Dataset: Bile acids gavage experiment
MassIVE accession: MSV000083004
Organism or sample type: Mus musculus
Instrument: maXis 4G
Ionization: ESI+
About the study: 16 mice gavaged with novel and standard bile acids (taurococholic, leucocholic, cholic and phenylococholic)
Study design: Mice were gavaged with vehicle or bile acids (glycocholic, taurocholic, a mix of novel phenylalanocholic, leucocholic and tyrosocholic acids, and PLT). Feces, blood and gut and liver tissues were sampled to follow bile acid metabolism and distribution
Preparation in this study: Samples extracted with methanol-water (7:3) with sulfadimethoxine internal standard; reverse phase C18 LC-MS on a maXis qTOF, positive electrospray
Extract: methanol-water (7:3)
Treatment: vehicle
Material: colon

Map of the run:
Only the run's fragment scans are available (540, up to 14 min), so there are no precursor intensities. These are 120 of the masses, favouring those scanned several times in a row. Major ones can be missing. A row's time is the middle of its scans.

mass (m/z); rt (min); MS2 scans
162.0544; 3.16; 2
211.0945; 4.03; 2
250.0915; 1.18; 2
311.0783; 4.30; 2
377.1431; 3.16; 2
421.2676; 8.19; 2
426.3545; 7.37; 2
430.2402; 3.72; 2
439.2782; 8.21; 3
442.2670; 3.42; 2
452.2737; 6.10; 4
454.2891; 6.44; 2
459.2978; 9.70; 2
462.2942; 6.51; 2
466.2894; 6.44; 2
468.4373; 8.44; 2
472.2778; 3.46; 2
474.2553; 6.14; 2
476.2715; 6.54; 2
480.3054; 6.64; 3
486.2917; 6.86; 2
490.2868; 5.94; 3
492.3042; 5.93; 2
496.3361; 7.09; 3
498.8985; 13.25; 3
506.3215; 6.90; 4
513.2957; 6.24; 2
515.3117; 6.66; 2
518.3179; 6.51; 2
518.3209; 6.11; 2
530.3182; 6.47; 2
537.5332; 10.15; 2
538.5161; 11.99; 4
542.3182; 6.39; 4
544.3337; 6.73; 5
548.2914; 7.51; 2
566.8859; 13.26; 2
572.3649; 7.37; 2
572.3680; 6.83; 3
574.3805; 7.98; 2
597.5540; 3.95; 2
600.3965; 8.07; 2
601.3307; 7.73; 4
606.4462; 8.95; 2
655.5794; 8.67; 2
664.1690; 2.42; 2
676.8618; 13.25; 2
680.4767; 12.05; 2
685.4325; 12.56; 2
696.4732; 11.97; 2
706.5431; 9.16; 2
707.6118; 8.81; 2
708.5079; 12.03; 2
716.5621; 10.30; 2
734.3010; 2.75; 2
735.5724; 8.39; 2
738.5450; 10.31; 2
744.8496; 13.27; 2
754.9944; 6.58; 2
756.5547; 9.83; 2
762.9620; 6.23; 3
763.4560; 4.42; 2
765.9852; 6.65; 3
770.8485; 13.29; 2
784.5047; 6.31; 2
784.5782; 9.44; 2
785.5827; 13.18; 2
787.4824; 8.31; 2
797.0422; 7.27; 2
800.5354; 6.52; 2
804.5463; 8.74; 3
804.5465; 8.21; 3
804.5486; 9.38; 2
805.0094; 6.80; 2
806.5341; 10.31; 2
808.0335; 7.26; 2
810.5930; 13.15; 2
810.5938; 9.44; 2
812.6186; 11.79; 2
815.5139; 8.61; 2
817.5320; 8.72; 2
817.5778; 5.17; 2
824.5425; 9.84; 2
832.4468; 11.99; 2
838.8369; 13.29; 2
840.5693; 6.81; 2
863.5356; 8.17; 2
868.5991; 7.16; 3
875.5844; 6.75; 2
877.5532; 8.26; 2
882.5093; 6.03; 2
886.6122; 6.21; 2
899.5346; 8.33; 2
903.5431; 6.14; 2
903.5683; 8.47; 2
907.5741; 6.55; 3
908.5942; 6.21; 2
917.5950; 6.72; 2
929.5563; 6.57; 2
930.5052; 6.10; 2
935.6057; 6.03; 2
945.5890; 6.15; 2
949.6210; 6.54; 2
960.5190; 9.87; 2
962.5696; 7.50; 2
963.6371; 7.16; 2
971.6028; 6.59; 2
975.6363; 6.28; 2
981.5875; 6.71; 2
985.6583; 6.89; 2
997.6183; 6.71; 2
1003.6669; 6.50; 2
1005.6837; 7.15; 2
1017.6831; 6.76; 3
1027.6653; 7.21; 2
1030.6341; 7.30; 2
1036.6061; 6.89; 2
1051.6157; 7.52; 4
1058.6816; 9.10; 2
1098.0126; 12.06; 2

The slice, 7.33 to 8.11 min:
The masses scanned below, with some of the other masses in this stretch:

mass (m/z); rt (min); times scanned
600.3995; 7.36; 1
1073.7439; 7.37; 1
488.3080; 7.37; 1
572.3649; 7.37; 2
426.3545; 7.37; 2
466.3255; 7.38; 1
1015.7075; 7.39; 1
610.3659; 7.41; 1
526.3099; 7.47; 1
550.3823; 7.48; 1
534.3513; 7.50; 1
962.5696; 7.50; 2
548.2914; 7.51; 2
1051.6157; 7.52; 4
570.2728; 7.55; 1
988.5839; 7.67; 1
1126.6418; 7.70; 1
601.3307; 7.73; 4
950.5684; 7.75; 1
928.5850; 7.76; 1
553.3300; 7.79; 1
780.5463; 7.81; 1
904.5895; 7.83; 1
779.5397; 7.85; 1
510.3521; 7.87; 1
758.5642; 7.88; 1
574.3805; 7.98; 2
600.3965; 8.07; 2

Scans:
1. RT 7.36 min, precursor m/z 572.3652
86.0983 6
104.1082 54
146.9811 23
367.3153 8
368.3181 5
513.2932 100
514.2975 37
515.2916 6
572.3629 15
Probably LPC 20:1, C28H56NO7P, as [M+Na]+. A better scan would help confirm this.
Peaks:
146.9811: C2H5NaO4P+
513.2932: C25H47NaO7P+ (C3H9N lost)
572.3629: precursor

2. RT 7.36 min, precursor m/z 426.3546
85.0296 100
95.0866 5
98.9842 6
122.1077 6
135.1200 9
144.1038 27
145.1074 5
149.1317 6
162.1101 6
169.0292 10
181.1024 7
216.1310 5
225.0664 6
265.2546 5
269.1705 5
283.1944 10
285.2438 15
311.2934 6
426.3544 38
Ion formula C25H48NO4+; adduct and structure open.

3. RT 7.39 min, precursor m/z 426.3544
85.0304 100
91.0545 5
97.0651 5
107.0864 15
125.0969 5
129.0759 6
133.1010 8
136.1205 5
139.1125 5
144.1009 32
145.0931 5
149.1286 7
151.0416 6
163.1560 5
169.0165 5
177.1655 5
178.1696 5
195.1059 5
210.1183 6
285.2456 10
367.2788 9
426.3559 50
Ion formula C25H48NO4+; adduct and structure open. A better scan would help confirm this. Much of the strong signal is not assigned to this ion.

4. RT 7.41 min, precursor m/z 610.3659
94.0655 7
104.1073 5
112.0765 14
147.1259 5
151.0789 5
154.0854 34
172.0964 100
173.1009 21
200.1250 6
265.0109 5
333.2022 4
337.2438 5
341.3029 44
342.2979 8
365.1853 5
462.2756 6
Ion C29H57NO10P+, likely [M+H]+ of C29H56NO10P; structure open. Class: Glycerophospholipids.
Peaks:
94.0655: C6H8N+
104.1073: C5H14NO+
112.0765: C6H10NO+
154.0854: C8H12NO2+
172.0964: C8H14NO3+
265.0109: C8H10O8P+
462.2756: C26H41NO4P+
Structure candidates for C29H56NO10P [M+H]+, most likely first:
0.24 CCCCCCCCCCCCCCCCCC(=O)OCC(O)COP(=O)(O)OCC(NC(=O)CCCC)C(=O)O
0.03 CCCCCCCCCCCCCCCCCC(=O)OCC(O)COP(=O)(O)OCCNC(=O)CCCCC(=O)O (in silico)
0.73 other

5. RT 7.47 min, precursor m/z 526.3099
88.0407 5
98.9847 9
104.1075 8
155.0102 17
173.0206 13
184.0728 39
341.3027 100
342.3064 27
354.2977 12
Ion formula C24H49NO9P+; adduct and structure open.

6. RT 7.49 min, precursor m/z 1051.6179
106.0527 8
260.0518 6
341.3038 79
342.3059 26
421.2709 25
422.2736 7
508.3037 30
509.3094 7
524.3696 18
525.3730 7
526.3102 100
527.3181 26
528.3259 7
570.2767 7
Ion formula C48H97N2O18P2+; adduct and structure open.

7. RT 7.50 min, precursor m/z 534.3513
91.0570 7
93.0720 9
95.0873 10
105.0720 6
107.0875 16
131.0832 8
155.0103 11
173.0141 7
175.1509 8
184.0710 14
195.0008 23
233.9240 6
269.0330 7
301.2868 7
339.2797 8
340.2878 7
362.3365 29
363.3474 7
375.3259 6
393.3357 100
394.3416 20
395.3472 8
Ion formula C27H53NO7P+; adduct and structure open. Class: Glycerophospholipids. A better scan would help confirm this.
Peaks:
155.0103: C3H8O5P+
375.3259: C25H43O2+
393.3357: C25H45O3+

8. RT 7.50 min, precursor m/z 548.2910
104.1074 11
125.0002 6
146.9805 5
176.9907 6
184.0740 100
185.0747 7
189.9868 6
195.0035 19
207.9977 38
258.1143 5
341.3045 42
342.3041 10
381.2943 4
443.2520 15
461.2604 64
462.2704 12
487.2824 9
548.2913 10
Best ion formula, uncertain: C24H48NNaO9P+. Class: Glycerophospholipids.
Peaks:
104.1074: C5H14NO+
189.9868: C3H6NNaO5P+
195.0035: C3H9NaO6P+
207.9977: C3H8NNaO6P+
341.3045: C21H41O3+
443.2520: C21H41NaO6P+
487.2824: C23H45NaO7P+ (CH3NO2 lost)
548.2913: precursor

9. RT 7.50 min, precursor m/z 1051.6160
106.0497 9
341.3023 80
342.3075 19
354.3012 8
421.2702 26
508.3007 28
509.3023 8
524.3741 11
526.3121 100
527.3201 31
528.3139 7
Ion formula C48H97N2O18P2+; adduct and structure open. Another ion of the same compound would help confirm this.

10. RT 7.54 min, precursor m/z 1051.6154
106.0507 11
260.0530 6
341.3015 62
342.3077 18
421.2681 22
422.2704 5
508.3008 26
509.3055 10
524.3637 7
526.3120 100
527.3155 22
Best ion formula, uncertain: C48H97N2O18P2+. A better scan would help confirm this. Much of the strong signal is not assigned to this ion.

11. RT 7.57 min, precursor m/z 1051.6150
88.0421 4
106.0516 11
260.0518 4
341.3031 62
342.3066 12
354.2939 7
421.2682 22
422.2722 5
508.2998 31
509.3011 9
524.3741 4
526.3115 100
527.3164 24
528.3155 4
Ion formula C48H97N2O18P2+; adduct and structure open.

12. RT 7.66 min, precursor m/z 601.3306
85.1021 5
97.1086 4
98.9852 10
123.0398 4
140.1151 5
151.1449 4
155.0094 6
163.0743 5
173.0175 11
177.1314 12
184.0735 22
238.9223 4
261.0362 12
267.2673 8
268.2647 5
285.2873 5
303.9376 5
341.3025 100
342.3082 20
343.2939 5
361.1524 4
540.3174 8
Best ion formula, uncertain: C27H54O12P+. A better scan would help confirm this.

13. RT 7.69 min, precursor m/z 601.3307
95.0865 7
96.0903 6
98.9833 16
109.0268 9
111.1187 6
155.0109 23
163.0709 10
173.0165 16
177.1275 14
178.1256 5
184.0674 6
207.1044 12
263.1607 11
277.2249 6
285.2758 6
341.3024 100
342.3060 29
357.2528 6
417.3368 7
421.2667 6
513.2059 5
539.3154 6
Best ion formula, uncertain: C27H54O12P+. A better scan would help confirm this.

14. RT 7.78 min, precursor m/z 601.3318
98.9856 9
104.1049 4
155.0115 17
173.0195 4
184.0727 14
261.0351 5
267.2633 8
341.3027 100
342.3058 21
Best ion formula, uncertain: C27H54O12P+. A better scan would help confirm this.

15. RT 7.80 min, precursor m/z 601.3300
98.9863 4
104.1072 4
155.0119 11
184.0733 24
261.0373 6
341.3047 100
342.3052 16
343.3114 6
Probably LPI 18:0, C27H53O12P, as [M+H]+.
Peaks:
261.0373: C6H14O9P+
341.3047: C21H41O3+

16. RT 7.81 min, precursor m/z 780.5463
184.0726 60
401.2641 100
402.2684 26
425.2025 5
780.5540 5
Probably PC 34:2, C42H80NO8P, as [M+Na]+. Another ion of the same compound would help confirm this.

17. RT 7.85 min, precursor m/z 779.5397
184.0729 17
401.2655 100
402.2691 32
Best ion formula, uncertain: C44H77NO8P+. What was isolated is the M+1 isotope of that ion.

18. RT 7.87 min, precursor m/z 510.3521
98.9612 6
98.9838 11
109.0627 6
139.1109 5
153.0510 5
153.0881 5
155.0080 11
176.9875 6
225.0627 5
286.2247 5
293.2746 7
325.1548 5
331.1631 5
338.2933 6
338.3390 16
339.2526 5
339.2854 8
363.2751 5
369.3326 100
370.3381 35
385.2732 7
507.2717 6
Ion formula C25H53NO7P+; adduct and structure open.

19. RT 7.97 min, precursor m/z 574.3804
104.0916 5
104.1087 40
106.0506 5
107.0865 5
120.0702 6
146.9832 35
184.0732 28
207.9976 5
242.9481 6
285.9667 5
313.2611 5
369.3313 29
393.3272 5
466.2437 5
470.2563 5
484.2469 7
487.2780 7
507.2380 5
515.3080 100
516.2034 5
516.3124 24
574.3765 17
Ion C28H58NNaO7P+, likely [M+Na]+ of C28H58NO7P; structure open. Class: Glycerophospholipids. A better scan would help confirm this.
Peaks:
106.0506: C3H8NO3+
107.0865: C8H11+
146.9832: C4H4O4P+
207.9976: C3H8NNaO6P+
487.2780: C23H45NaO7P+ (C5H13N lost)
515.3080: C25H49NaO7P+ (C3H9N lost)

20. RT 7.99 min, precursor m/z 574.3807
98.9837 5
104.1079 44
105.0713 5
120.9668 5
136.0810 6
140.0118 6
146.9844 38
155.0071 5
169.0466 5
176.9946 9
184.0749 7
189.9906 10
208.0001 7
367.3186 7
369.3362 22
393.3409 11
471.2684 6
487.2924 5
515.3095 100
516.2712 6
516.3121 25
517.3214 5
Ion C28H58NNaO7P+, likely [M+Na]+ of C28H58NO7P; structure open. Class: Glycerophospholipids.
Peaks:
104.1079: C5H14NO+
146.9844: C4H4O4P+
169.0466: C6H10NaO4+
369.3362: C23H45O3+
515.3095: C25H49NaO7P+ (C3H9N lost)

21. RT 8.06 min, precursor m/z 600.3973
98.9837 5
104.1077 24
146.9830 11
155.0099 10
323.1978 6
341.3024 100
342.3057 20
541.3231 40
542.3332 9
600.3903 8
Ion formula C30H60NNaO7P+; adduct and structure open.

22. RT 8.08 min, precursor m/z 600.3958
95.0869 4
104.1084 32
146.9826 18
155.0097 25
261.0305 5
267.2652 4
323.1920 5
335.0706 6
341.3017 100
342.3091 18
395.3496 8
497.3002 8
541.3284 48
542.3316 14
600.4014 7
Ion formula C30H60NNaO7P+; adduct and structure open.

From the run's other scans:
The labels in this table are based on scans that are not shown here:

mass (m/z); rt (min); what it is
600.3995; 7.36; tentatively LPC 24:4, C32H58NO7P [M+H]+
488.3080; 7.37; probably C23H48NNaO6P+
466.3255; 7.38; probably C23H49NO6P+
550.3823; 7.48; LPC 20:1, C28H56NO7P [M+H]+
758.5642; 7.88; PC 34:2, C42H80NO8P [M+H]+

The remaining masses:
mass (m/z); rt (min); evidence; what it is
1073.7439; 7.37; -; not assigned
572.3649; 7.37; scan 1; likely LPC 20:1, C28H56NO7P [M+Na]+
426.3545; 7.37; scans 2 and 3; probably C25H48NO4+
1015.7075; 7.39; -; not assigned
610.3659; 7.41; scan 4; probably C29H56NO10P [M+H]+
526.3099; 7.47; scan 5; probably C24H49NO9P+
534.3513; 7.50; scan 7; probably C27H53NO7P+
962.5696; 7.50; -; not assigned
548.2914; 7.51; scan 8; tentatively C24H48NNaO9P+
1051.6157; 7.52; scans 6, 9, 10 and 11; probably C48H97N2O18P2+
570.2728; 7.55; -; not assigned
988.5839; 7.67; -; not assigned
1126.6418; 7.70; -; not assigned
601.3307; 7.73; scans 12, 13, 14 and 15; likely LPI 18:0, C27H53O12P [M+H]+
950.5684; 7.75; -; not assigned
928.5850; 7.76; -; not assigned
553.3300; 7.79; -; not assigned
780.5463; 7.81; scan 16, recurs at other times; likely PC 34:2, C42H80NO8P [M+Na]+ (perhaps background, or a peak's tail)
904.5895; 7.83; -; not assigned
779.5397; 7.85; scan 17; perhaps an isotope peak of C44H77NO8P+
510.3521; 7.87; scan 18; probably C25H53NO7P+
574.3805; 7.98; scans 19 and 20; probably C28H58NO7P [M+Na]+
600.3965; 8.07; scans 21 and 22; probably C30H60NNaO7P+